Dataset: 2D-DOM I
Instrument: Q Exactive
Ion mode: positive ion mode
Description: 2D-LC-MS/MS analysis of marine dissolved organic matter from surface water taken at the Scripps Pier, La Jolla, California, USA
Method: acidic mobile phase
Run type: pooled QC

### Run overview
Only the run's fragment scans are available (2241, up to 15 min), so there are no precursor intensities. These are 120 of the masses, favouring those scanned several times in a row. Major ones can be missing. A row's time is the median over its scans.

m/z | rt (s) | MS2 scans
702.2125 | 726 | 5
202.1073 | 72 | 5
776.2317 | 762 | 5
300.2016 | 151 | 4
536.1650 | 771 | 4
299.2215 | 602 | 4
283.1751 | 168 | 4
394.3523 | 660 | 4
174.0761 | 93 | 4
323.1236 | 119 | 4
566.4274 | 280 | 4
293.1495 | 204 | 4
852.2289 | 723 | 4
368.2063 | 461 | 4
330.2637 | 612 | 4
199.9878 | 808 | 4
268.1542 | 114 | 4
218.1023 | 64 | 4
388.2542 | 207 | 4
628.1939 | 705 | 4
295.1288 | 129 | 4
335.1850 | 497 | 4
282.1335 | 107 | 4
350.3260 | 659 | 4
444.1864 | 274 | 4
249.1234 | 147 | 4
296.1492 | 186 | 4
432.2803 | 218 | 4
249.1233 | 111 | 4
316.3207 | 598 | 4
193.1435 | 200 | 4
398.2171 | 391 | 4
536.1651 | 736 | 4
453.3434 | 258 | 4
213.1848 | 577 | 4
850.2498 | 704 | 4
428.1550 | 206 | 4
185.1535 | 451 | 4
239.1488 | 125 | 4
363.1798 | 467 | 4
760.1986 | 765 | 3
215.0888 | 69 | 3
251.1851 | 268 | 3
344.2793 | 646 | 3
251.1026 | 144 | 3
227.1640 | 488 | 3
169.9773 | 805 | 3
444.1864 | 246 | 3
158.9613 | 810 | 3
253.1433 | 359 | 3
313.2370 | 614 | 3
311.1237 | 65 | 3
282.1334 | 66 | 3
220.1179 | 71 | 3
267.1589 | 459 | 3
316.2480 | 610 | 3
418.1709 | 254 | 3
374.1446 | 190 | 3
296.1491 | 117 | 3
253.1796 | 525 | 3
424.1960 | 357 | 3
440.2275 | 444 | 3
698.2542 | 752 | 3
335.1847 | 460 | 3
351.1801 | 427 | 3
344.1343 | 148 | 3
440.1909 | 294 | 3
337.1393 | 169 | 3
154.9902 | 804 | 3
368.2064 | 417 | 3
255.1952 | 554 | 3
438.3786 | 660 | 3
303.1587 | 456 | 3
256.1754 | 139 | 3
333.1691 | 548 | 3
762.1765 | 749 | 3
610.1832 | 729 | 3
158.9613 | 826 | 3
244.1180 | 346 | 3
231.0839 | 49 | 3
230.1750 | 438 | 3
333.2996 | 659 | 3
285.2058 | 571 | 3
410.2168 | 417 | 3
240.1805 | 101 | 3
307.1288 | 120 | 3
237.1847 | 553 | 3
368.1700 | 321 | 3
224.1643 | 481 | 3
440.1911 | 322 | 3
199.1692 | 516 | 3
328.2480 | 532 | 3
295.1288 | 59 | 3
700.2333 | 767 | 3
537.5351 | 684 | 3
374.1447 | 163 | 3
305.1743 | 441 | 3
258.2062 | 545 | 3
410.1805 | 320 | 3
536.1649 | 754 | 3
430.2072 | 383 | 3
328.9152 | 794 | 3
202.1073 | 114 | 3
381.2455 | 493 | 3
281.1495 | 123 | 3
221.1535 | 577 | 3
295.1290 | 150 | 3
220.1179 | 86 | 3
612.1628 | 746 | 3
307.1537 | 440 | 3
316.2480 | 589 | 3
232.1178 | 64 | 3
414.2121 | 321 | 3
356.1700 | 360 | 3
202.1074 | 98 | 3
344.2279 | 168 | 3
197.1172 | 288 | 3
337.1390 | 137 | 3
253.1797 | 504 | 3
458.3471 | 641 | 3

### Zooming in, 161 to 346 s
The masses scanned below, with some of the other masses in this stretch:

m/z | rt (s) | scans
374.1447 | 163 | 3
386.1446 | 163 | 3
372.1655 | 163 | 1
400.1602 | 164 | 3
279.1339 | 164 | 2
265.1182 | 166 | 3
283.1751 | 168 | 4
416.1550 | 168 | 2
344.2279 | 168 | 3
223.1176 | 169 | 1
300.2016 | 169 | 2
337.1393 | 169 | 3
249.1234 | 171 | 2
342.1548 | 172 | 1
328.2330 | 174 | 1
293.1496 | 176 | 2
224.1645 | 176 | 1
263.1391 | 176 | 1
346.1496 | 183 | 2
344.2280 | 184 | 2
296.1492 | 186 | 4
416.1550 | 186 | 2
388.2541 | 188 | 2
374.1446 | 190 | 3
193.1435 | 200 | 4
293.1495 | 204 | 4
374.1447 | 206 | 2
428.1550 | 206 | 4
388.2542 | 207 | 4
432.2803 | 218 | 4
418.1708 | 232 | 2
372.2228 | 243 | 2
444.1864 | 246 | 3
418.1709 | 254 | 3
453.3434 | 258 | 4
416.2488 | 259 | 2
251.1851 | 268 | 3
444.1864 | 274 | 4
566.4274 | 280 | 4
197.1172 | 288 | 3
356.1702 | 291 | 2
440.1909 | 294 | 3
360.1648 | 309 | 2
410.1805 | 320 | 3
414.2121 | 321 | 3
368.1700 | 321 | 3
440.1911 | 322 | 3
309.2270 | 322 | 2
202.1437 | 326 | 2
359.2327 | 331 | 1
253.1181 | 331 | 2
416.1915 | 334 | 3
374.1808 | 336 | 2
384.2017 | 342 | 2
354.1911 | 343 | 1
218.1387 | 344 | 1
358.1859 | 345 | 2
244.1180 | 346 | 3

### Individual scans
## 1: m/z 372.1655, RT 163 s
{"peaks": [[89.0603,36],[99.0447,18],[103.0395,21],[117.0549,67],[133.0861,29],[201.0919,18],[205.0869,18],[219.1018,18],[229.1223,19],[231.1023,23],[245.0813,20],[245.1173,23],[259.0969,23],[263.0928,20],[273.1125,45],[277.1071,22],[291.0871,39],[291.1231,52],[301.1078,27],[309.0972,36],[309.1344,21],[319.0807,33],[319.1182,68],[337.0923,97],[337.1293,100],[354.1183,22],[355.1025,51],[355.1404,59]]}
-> Likely formula C17H22O8 ([M+NH4]+, ion C17H26NO8+). Confidence 0.96.
Peaks: 89.0603 C4H9O2+; 99.0447 C5H7O2+; 103.0395 C4H7O3+; 117.0549 C5H9O3+; 133.0861 C6H13O3+; 201.0919 C13H13O2+; 205.0869 C12H13O3+ (loss of C5H13NO5); 219.1018 C13H15O3+ (loss of C4H11NO5); 229.1223 C15H17O2+; 231.1023 C14H15O3+; 245.0813 C14H13O4+; 245.1173 C15H17O3+; 259.0969 C15H15O4+; 263.0928 C14H15O5+; 273.1125 C16H17O4+; 277.1071 C15H17O5+; 291.0871 C15H15O6+; 291.1231 C16H19O5+; 301.1078 C17H17O5+; 309.0972 C15H17O7+; 309.1344 C16H21O6+ (loss of CH5NO2); 319.1182 C17H19O6+ (loss of 2 H2O + NH3); 337.1293 C17H21O7+ (loss of H2O + NH3); 355.1404 C17H23O8+ (loss of NH3)

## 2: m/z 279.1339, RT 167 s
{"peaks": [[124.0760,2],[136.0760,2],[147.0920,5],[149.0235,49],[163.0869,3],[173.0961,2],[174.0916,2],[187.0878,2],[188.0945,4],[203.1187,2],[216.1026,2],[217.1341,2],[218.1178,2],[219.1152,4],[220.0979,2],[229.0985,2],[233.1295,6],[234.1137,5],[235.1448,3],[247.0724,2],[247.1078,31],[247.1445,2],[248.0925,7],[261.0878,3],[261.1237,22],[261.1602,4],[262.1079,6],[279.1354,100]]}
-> Ion formula C14H19N2O4+; adduct and structure open. Confidence 0.97.
Peaks: 124.0760 C7H10NO+ (loss of C7H9NO3); 136.0760 C8H10NO+ (loss of C6H9NO3); 147.0920 C9H11N2+ (loss of C5H8O4); 149.0235 C8H5O3+ (loss of C6H14N2O); 163.0869 C9H11N2O+ (loss of C5H8O3); 174.0916 C11H12NO+ (loss of C3H7NO3); 187.0878 C11H11N2O+ (loss of C3H8O3); 203.1187 C12H15N2O+ (loss of C2H4O3); 216.1026 C13H14NO2+ (loss of CH5NO2); 220.0979 C12H14NO3+ (loss of C2H5NO); 229.0985 C13H13N2O2+; 233.1295 C13H17N2O2+ (loss of CH2O2); 234.1137 C13H16NO3+ (loss of CH3NO); 235.1448 C13H19N2O2+ (loss of CO2); 247.1078 C13H15N2O3+ (loss of CH4O); 248.0925 C13H14NO4+ (loss of CH5N); 261.1237 C14H17N2O3+ (loss of H2O); 262.1079 C14H16NO4+ (loss of NH3); 279.1354 C14H19N2O4+ precursor

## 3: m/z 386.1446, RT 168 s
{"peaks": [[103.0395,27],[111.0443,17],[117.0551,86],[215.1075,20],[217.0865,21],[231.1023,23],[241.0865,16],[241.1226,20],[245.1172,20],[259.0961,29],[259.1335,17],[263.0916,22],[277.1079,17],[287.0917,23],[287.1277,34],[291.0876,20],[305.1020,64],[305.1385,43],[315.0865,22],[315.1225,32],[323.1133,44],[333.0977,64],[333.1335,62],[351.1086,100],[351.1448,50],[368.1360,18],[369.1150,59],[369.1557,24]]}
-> Ion formula C17H24NO9+; adduct and structure open. Confidence 1.00.
Peaks: 103.0395 C4H7O3+; 111.0443 C6H7O2+; 117.0551 C5H9O3+; 215.1075 C14H15O2+ (loss of C3H9NO7); 217.0865 C13H13O3+ (loss of C4H11NO6); 231.1023 C14H15O3+ (loss of C3H9NO6); 241.0865 C15H13O3+; 241.1226 C16H17O2+; 245.1172 C15H17O3+ (loss of C2H7NO6); 259.0961 C15H15O4+; 259.1335 C16H19O3+ (loss of CH5NO6); 263.0916 C14H15O5+ (loss of C3H9NO4); 277.1079 C15H17O5+ (loss of C2H7NO4); 287.0917 C16H15O5+; 291.0876 C15H15O6+; 305.1020 C16H17O6+; 315.0865 C17H15O6+; 323.1133 C16H19O7+ (loss of CH5NO2); 333.0977 C17H17O7+ (loss of 2 H2O + NH3); 351.1086 C17H19O8+ (loss of H2O + NH3); 368.1360 C17H22NO8+ (loss of H2O)

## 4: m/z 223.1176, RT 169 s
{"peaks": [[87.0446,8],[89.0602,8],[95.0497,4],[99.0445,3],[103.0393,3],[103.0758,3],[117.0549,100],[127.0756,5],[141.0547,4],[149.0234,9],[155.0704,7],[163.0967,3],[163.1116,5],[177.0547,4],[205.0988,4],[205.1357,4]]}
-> Likely formula C9H18O6 ([M+H]+, ion C9H19O6+). Confidence 0.98.
Peaks: 87.0446 C4H7O2+ (loss of C5H12O4); 89.0602 C4H9O2+ (loss of C5H10O4); 117.0549 C5H9O3+ (loss of C4H10O3); 127.0756 C7H11O2+; 155.0704 C8H11O3+

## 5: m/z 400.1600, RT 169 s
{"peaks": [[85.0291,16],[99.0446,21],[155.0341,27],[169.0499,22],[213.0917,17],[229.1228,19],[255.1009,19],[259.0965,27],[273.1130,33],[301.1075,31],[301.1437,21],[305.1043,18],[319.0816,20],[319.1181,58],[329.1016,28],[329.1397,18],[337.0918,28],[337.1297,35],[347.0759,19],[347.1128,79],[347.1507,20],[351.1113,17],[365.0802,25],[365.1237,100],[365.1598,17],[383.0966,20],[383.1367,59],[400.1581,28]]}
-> Likely formula C18H22O9 ([M+NH4]+, ion C18H26NO9+). Confidence 0.96.
Peaks: 85.0291 C4H5O2+; 99.0446 C5H7O2+; 155.0341 C7H7O4+; 169.0499 C8H9O4+; 213.0917 C14H13O2+; 229.1228 C15H17O2+ (loss of C3H9NO7); 259.0965 C15H15O4+; 273.1130 C16H17O4+; 301.1075 C17H17O5+; 319.0816 C16H15O7+; 319.1181 C17H19O6+; 329.1016 C18H17O6+; 337.0918 C16H17O8+; 337.1297 C17H21O7+ (loss of CH5NO2); 347.1128 C18H19O7+ (loss of 2 H2O + NH3); 365.1237 C18H21O8+ (loss of H2O + NH3); 400.1581 C18H26NO9+ precursor

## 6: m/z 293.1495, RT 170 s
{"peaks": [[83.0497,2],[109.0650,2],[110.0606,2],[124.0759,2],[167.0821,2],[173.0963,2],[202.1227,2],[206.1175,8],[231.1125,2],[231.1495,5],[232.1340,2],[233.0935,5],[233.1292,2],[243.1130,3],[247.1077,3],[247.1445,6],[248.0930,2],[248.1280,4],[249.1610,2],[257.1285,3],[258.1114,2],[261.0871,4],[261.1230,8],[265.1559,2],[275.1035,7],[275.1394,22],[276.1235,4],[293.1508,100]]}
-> Ion formula C15H21N2O4+; adduct and structure open. Confidence 1.00.
Peaks: 83.0497 C5H7O+; 109.0650 C7H9O+ (loss of C8H12N2O3); 110.0606 C6H8NO+ (loss of C9H13NO3); 124.0759 C7H10NO+ (loss of C8H11NO3); 167.0821 C8H11N2O2+ (loss of C7H10O2); 173.0963 C12H13O+ (loss of C3H8N2O3); 202.1227 C13H16NO+ (loss of C2H5NO3); 206.1175 C12H16NO2+ (loss of C3H5NO2); 231.1125 C13H15N2O2+ (loss of C2H6O2); 231.1495 C14H19N2O+ (loss of CH2O3); 232.1340 C14H18NO2+ (loss of CH3NO2); 233.0935 C12H13N2O3+ (loss of C3H8O); 233.1292 C13H17N2O2+ (loss of C2H4O2); 243.1130 C14H15N2O2+; 247.1077 C13H15N2O3+ (loss of C2H6O); 247.1445 C14H19N2O2+ (loss of CH2O2); 248.0930 C13H14NO4+ (loss of C2H7N); 248.1280 C14H18NO3+ (loss of CH3NO); 249.1610 C14H21N2O2+ (loss of CO2); 257.1285 C15H17N2O2+ (loss of 2 H2O); 261.1230 C14H17N2O3+ (loss of CH4O); 265.1559 C14H21N2O3+ (loss of CO); 275.1394 C15H19N2O3+ (loss of H2O); 276.1235 C15H18NO4+ (loss of NH3); 293.1508 C15H21N2O4+ precursor

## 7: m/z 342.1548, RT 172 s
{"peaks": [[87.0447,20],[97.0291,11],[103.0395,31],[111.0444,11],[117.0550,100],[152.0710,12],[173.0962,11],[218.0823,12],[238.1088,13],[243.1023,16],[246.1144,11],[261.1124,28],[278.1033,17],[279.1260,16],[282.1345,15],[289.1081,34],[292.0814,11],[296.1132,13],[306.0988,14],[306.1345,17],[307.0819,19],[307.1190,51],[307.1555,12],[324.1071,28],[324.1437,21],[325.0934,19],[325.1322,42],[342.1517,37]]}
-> Ion formula C16H24NO7+; adduct and structure open. Confidence 1.00.
Peaks: 87.0447 C4H7O2+; 97.0291 C5H5O2+; 103.0395 C4H7O3+; 111.0444 C6H7O2+; 117.0550 C5H9O3+; 152.0710 C8H10NO2+ (loss of C8H14O5); 173.0962 C12H13O+ (loss of C4H11NO6); 238.1088 C12H16NO4+ (loss of C4H8O3); 243.1023 C15H15O3+; 261.1124 C15H17O4+; 278.1033 C14H16NO5+; 282.1345 C14H20NO5+ (loss of C2H4O2); 289.1081 C16H17O5+ (loss of 2 H2O + NH3); 296.1132 C14H18NO6+ (loss of C2H6O); 306.1345 C16H20NO5+ (loss of 2 H2O); 307.1190 C16H19O6+ (loss of H2O + NH3); 324.1437 C16H22NO6+ (loss of H2O); 342.1517 C16H24NO7+ precursor

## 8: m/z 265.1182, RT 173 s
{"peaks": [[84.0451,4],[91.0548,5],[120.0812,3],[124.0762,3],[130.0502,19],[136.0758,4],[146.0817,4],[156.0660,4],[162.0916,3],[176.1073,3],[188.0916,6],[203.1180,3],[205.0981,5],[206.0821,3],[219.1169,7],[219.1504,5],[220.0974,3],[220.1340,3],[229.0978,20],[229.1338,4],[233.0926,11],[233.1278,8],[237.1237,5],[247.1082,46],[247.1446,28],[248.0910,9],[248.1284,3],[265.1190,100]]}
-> Ion formula C13H17N2O4+; adduct and structure open. Confidence 0.99.
Peaks: 84.0451 C4H6NO+ (loss of C9H11NO3); 91.0548 C7H7+ (loss of C6H10N2O4); 120.0812 C8H10N+ (loss of C5H7NO4); 124.0762 C7H10NO+ (loss of C6H7NO3); 130.0502 C5H8NO3+ (loss of C8H9NO); 136.0758 C8H10NO+ (loss of C5H7NO3); 146.0817 C6H12NO3+ (loss of C7H5NO); 156.0660 C7H10NO3+ (loss of C6H7NO); 162.0916 C10H12NO+ (loss of C3H5NO3); 176.1073 C11H14NO+ (loss of C2H3NO3); 188.0916 C8H14NO4+ (loss of C5H3N); 203.1180 C12H15N2O+ (loss of CH2O3); 205.0981 C11H13N2O2+ (loss of C2H4O2); 206.0821 C11H12NO3+ (loss of C2H5NO); 220.0974 C12H14NO3+ (loss of CH3NO); 229.0978 C13H13N2O2+ (loss of 2 H2O); 233.0926 C12H13N2O3+ (loss of CH4O); 237.1237 C12H17N2O3+ (loss of CO); 247.1082 C13H15N2O3+ (loss of H2O); 265.1190 C13H17N2O4+ precursor

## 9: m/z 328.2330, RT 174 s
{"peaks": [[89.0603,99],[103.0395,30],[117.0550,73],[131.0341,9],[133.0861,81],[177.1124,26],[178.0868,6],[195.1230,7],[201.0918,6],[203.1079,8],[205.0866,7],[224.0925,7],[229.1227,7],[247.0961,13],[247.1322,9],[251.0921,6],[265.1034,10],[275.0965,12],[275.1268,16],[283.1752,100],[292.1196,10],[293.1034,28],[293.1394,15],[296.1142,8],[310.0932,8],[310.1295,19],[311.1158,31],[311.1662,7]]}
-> Likely formula C14H30O7 ([M+NH4]+, ion C14H34NO7+). Confidence 0.94. Class: Organooxygen compounds.
Peaks: 89.0603 C4H9O2+; 103.0395 C4H7O3+; 117.0550 C5H9O3+; 131.0341 C5H7O4+; 133.0861 C6H13O3+; 177.1124 C8H17O4+; 195.1230 C8H19O5+ (loss of C6H15NO2); 283.1752 C12H27O7+ (loss of C2H7N)

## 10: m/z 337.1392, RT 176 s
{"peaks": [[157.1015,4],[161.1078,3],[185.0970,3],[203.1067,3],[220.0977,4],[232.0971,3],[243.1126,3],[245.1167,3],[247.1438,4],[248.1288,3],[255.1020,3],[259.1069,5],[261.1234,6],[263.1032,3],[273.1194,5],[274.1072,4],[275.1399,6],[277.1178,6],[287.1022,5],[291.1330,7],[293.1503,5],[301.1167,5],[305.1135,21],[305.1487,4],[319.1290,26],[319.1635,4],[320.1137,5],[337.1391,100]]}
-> Ion formula C16H21N2O6+; adduct and structure open. Confidence 0.99.
Peaks: 157.1015 C12H13+ (loss of C4H8N2O6); 161.1078 C10H13N2+ (loss of C6H8O6); 185.0970 C13H13O+ (loss of C3H8N2O5); 203.1067 C13H15O2+ (loss of C3H6N2O4); 220.0977 C12H14NO3+ (loss of C4H7NO3); 232.0971 C13H14NO3+ (loss of C3H7NO3); 243.1126 C14H15N2O2+ (loss of C2H6O4); 247.1438 C14H19N2O2+ (loss of C2H2O4); 248.1288 C14H18NO3+ (loss of C2H3NO3); 261.1234 C14H17N2O3+ (loss of C2H4O3); 263.1032 C13H15N2O4+ (loss of C3H6O2); 274.1072 C15H16NO4+ (loss of CH5NO2); 275.1399 C15H19N2O3+ (loss of CH2O3); 277.1178 C14H17N2O4+ (loss of C2H4O2); 287.1022 C15H15N2O4+; 293.1503 C15H21N2O4+ (loss of CO2); 305.1135 C15H17N2O5+ (loss of CH4O); 319.1290 C16H19N2O5+ (loss of H2O); 320.1137 C16H18NO6+ (loss of NH3); 337.1391 C16H21N2O6+ precursor

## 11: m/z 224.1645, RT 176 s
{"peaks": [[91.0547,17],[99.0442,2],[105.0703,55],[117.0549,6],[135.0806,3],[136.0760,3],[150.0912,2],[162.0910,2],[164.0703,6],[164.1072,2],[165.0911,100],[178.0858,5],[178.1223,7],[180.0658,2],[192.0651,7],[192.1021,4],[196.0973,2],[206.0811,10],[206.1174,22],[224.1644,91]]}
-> Ion formula C13H22NO2+; adduct and structure open. Confidence 1.00.
Peaks: 91.0547 C7H7+ (loss of C6H15NO2); 105.0703 C8H9+ (loss of C5H13NO2); 165.0911 C10H13O2+ (loss of C3H9N); 178.1223 C11H16NO+ (loss of C2H6O); 224.1644 C13H22NO2+ precursor

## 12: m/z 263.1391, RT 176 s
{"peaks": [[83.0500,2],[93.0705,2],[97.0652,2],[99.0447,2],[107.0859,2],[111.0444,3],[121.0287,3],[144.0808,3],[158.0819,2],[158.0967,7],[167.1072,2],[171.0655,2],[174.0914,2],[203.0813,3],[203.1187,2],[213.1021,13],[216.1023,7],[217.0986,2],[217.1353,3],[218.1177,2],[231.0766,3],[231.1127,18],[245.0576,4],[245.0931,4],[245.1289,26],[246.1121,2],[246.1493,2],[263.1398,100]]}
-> Ion formula C14H19N2O3+; adduct and structure open. Confidence 1.00.
Peaks: 83.0500 C5H7O+ (loss of C9H12N2O2); 93.0705 C7H9+ (loss of C7H10N2O3); 97.0652 C6H9O+ (loss of C8H10N2O2); 99.0447 C5H7O2+ (loss of C9H12N2O); 107.0859 C8H11+ (loss of C6H8N2O3); 111.0444 C6H7O2+ (loss of C8H12N2O); 121.0287 C7H5O2+ (loss of C7H14N2O); 144.0808 C10H10N+ (loss of C4H9NO3); 158.0819 C7H12NO3+ (loss of C7H7N); 158.0967 C11H12N+ (loss of C3H7NO3); 167.1072 C10H15O2+ (loss of C4H4N2O); 174.0914 C11H12NO+ (loss of C3H7NO2); 203.0813 C11H11N2O2+ (loss of C3H8O); 203.1187 C12H15N2O+ (loss of C2H4O2); 213.1021 C13H13N2O+; 216.1023 C13H14NO2+ (loss of CH5NO); 217.0986 C12H13N2O2+ (loss of C2H6O); 218.1177 C13H16NO2+ (loss of CH3NO); 231.1127 C13H15N2O2+ (loss of CH4O); 245.1289 C14H17N2O2+ (loss of H2O); 246.1121 C14H16NO3+ (loss of NH3); 263.1398 C14H19N2O3+ precursor

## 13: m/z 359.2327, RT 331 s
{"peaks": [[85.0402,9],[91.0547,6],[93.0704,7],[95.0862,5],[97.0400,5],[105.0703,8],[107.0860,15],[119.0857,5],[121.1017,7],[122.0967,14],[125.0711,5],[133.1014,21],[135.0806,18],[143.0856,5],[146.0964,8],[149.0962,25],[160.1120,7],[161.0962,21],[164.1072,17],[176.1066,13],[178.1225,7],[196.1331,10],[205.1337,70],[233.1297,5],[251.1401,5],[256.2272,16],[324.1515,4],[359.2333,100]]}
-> Likely formula C21H30N2O3 ([M+H]+, ion C21H31N2O3+). Confidence 0.82.
Peaks: 85.0402 C3H5N2O+; 91.0547 C7H7+; 93.0704 C7H9+; 95.0862 C7H11+; 97.0400 C4H5N2O+; 105.0703 C8H9+; 107.0860 C8H11+; 119.0857 C9H11+; 121.1017 C9H13+; 122.0967 C8H12N+; 125.0711 C6H9N2O+; 133.1014 C10H13+; 135.0806 C9H11O+; 143.0856 C11H11+; 146.0964 C10H12N+; 149.0962 C10H13O+; 160.1120 C11H14N+ (loss of C10H17NO3); 161.0962 C11H13O+ (loss of C10H18N2O2); 164.1072 C10H14NO+ (loss of C11H17NO2); 176.1066 C11H14NO+ (loss of C10H17NO2); 178.1225 C11H16NO+ (loss of C10H15NO2); 196.1331 C11H18NO2+ (loss of C10H13NO); 205.1337 C12H17N2O+ (loss of C9H14O2); 233.1297 C13H17N2O2+ (loss of C8H14O); 251.1401 C13H19N2O3+ (loss of C8H12); 359.2333 C21H31N2O3+ precursor

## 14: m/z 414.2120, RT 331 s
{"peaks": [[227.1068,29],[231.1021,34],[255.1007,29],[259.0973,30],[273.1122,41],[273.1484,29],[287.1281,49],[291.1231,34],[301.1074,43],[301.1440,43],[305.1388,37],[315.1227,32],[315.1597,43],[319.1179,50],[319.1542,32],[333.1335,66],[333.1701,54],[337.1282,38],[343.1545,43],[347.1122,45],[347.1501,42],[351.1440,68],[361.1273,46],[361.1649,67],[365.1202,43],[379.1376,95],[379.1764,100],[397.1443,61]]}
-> Ion formula C20H32NO8+; adduct and structure open. Confidence 0.98.
Peaks: 227.1068 C15H15O2+; 273.1484 C17H21O3+; 287.1281 C17H19O4+; 301.1074 C17H17O5+; 301.1440 C18H21O4+; 305.1388 C17H21O5+; 315.1227 C18H19O5+; 315.1597 C19H23O4+; 319.1179 C17H19O6+; 319.1542 C18H23O5+; 333.1335 C18H21O6+; 333.1701 C19H25O5+; 337.1282 C17H21O7+; 343.1545 C20H23O5+; 347.1501 C19H23O6+; 351.1440 C18H23O7+; 361.1649 C20H25O6+ (loss of 2 H2O + NH3); 379.1764 C20H27O7+ (loss of H2O + NH3)

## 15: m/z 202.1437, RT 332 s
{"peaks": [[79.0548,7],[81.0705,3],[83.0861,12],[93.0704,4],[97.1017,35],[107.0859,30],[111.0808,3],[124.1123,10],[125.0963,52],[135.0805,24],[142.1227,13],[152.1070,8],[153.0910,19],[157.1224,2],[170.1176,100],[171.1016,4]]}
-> Ion formula C10H20NO3+; adduct and structure open. Confidence 1.00. Class: Fatty Acyls.
Peaks: 79.0548 C6H7+; 83.0861 C6H11+ (loss of C4H9NO3); 93.0704 C7H9+; 97.1017 C7H13+ (loss of C3H7NO3); 107.0859 C8H11+; 124.1123 C8H14N+ (loss of C2H6O3); 125.0963 C8H13O+ (loss of C2H7NO2); 135.0805 C9H11O+; 142.1227 C8H16NO+ (loss of C2H4O2); 152.1070 C9H14NO+; 153.0910 C9H13O2+; 170.1176 C9H16NO2+ (loss of CH4O)

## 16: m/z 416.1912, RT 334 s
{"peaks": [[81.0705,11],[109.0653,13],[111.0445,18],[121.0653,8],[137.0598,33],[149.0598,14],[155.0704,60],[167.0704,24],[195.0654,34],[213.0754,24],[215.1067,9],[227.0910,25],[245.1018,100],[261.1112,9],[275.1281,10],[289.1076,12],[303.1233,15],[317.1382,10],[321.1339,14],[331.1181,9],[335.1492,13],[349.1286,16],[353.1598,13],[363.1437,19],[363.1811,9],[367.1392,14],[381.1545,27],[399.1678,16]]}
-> Likely formula C19H26O9 ([M+NH4]+, ion C19H30NO9+). Confidence 0.97.
Peaks: 81.0705 C6H9+; 109.0653 C7H9O+; 111.0445 C6H7O2+; 121.0653 C8H9O+; 137.0598 C8H9O2+; 149.0598 C9H9O2+; 155.0704 C8H11O3+; 167.0704 C9H11O3+; 195.0654 C10H11O4+; 213.0754 C10H13O5+; 215.1067 C14H15O2+; 227.0910 C11H15O5+ (loss of C8H15NO4); 245.1018 C11H17O6+ (loss of C8H13NO3); 275.1281 C16H19O4+; 289.1076 C16H17O5+; 303.1233 C17H19O5+; 317.1382 C18H21O5+; 321.1339 C17H21O6+; 331.1181 C18H19O6+; 335.1492 C18H23O6+; 349.1286 C18H21O7+; 353.1598 C18H25O7+ (loss of CH5NO2); 363.1437 C19H23O7+ (loss of 2 H2O + NH3); 367.1392 C18H23O8+; 381.1545 C19H25O8+ (loss of H2O + NH3)

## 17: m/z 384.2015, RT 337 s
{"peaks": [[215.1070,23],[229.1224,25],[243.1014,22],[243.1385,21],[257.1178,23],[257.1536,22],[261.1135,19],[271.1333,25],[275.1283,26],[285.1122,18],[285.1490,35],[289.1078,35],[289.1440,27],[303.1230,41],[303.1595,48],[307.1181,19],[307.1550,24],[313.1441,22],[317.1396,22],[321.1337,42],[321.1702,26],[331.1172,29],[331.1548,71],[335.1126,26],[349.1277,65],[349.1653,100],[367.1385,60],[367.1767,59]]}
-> Likely formula C19H26O7 ([M+NH4]+, ion C19H30NO7+). Confidence 0.99.
Peaks: 243.1385 C16H19O2+; 257.1178 C16H17O3+; 257.1536 C17H21O2+; 271.1333 C17H19O3+; 275.1283 C16H19O4+; 285.1122 C17H17O4+; 285.1490 C18H21O3+; 289.1078 C16H17O5+; 289.1440 C17H21O4+; 303.1230 C17H19O5+; 303.1595 C18H23O4+; 307.1181 C16H19O6+; 307.1550 C17H23O5+ (loss of C2H7NO2); 313.1441 C19H21O4+; 317.1396 C18H21O5+; 321.1337 C17H21O6+; 321.1702 C18H25O5+ (loss of CH5NO2); 331.1548 C19H23O5+ (loss of 2 H2O + NH3); 349.1653 C19H25O6+ (loss of H2O + NH3); 367.1767 C19H27O7+ (loss of NH3)

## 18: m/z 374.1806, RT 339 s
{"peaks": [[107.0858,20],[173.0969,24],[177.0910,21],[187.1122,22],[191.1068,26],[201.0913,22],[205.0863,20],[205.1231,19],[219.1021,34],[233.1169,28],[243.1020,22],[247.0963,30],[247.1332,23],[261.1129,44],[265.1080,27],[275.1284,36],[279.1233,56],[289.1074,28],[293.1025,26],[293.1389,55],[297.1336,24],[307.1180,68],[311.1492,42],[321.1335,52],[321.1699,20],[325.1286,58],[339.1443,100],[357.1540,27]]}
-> Likely formula C17H24O8 ([M+NH4]+, ion C17H28NO8+). Confidence 0.97.
Peaks: 107.0858 C8H11+; 173.0969 C12H13O+; 177.0910 C11H13O2+ (loss of C6H15NO6); 187.1122 C13H15O+; 191.1068 C12H15O2+ (loss of C5H13NO6); 201.0913 C13H13O2+; 205.0863 C12H13O3+; 205.1231 C13H17O2+ (loss of C4H11NO6); 233.1169 C14H17O3+; 243.1020 C15H15O3+; 247.0963 C14H15O4+; 247.1332 C15H19O3+; 261.1129 C15H17O4+; 265.1080 C14H17O5+; 275.1284 C16H19O4+; 279.1233 C15H19O5+; 289.1074 C16H17O5+; 293.1025 C15H17O6+; 293.1389 C16H21O5+; 297.1336 C15H21O6+ (loss of C2H7NO2); 307.1180 C16H19O6+; 311.1492 C16H23O6+ (loss of CH5NO2); 321.1335 C17H21O6+ (loss of 2 H2O + NH3); 325.1286 C16H21O7+; 339.1443 C17H23O7+ (loss of H2O + NH3); 357.1540 C17H25O8+ (loss of NH3)

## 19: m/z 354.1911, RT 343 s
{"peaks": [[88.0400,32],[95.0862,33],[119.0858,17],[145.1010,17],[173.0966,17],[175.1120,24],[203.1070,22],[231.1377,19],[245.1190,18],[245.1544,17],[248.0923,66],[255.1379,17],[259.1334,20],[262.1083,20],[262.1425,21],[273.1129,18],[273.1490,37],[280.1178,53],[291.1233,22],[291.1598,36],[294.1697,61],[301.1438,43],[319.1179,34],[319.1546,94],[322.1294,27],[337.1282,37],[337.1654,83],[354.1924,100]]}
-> Ion formula C18H28NO6+; adduct and structure open. Confidence 0.91.
Peaks: 88.0400 C3H6NO2+; 95.0862 C7H11+; 119.0858 C9H11+; 145.1010 C11H13+; 173.0966 C12H13O+ (loss of C6H15NO5); 175.1120 C12H15O+ (loss of C6H13NO5); 203.1070 C13H15O2+ (loss of C5H13NO4); 231.1377 C15H19O2+ (loss of C3H9NO4); 245.1544 C16H21O2+ (loss of C2H7NO4); 255.1379 C17H19O2+; 259.1334 C16H19O3+; 273.1129 C16H17O4+; 273.1490 C17H21O3+; 280.1178 C14H18NO5+ (loss of C4H10O); 291.1233 C16H19O5+; 291.1598 C17H23O4+ (loss of CH5NO2); 294.1697 C16H24NO4+ (loss of C2H4O2); 301.1438 C18H21O4+ (loss of 2 H2O + NH3); 319.1546 C18H23O5+ (loss of H2O + NH3); 337.1654 C18H25O6+ (loss of NH3); 354.1924 C18H28NO6+ precursor

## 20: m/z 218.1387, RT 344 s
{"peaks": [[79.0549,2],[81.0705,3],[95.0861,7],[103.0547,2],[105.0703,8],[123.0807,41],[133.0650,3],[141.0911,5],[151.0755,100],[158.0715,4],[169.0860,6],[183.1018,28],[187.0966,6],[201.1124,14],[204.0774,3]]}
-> Ion formula C10H20NO4+; adduct and structure open. Confidence 1.00.
Peaks: 95.0861 C7H11+ (loss of C3H9NO4); 105.0703 C8H9+; 123.0807 C8H11O+; 141.0911 C8H13O2+ (loss of C2H7NO2); 151.0755 C9H11O2+; 169.0860 C9H13O3+; 183.1018 C10H15O3+ (loss of H2O + NH3); 187.0966 C9H15O4+ (loss of CH5N); 201.1124 C10H17O4+ (loss of NH3)

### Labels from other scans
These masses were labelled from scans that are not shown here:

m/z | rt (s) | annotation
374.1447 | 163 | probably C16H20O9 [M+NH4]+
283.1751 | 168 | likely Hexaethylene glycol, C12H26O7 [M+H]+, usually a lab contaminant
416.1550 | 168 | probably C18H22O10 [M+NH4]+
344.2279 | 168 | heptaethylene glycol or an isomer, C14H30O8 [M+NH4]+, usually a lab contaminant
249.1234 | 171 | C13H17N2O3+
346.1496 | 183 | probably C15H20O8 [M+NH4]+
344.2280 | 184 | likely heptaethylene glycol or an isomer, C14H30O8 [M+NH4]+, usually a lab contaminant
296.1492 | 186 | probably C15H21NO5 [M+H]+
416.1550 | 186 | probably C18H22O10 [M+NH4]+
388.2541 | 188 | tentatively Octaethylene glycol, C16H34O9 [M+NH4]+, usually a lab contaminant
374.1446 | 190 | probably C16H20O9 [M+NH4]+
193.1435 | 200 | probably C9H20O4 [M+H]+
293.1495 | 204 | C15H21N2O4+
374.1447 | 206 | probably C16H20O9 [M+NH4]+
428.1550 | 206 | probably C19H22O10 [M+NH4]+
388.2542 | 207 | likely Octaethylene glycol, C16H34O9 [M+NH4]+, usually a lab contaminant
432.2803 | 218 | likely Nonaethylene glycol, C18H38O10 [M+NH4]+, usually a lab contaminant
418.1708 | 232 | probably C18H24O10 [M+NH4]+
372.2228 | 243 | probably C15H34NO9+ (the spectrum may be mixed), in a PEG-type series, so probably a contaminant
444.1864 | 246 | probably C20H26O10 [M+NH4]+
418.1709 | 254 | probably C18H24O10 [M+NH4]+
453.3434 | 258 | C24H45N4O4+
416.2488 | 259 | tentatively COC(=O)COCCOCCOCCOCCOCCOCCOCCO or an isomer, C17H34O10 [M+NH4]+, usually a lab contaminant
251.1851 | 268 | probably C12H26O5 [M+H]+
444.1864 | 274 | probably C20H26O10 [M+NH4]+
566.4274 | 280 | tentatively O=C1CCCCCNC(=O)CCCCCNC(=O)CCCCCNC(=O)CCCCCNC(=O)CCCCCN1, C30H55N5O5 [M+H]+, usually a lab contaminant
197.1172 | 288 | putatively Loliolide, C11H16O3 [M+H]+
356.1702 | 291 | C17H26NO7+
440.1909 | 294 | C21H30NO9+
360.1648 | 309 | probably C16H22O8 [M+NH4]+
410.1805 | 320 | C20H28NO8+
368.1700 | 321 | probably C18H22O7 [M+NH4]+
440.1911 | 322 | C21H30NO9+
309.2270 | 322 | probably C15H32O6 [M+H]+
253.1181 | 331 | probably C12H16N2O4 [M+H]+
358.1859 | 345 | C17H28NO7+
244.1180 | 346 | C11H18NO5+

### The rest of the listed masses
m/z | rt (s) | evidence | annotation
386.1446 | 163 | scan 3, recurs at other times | C17H24NO9+ (perhaps background, or a peak's tail)
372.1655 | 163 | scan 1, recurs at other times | probably C17H22O8 [M+NH4]+ (perhaps background, or a peak's tail)
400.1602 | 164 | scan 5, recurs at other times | probably C18H22O9 [M+NH4]+ (perhaps background, or a peak's tail)
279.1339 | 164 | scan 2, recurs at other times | C14H19N2O4+ (perhaps background, or a peak's tail)
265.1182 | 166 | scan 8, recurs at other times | C13H17N2O4+ (perhaps background, or a peak's tail)
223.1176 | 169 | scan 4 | probably C9H18O6 [M+H]+
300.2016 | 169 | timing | probably [M+NH4]+ of the molecule that gives 283.1751 (likely Hexaethylene glycol), usually a lab contaminant
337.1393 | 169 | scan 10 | C16H21N2O6+
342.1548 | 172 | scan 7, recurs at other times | C16H24NO7+ (perhaps background, or a peak's tail)
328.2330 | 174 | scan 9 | probably C14H30O7 [M+NH4]+
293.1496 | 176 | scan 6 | C15H21N2O4+
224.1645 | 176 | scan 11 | C13H22NO2+
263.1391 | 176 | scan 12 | C14H19N2O3+
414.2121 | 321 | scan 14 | C20H32NO8+
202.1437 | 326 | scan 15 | C10H20NO3+
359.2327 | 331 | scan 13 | probably C21H30N2O3 [M+H]+
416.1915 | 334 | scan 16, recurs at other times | probably C19H26O9 [M+NH4]+ (perhaps background, or a peak's tail)
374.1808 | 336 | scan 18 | probably C17H24O8 [M+NH4]+
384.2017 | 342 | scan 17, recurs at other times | probably C19H26O7 [M+NH4]+ (perhaps background, or a peak's tail)
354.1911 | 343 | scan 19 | C18H28NO6+
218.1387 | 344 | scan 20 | C10H20NO4+

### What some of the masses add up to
- At 168 s, 2 masses probably come from one molecule, likely Hexaethylene glycol (C12H26O7), usually a lab contaminant: 283.1751 [M+H]+ and 300.2016 [M+NH4]+.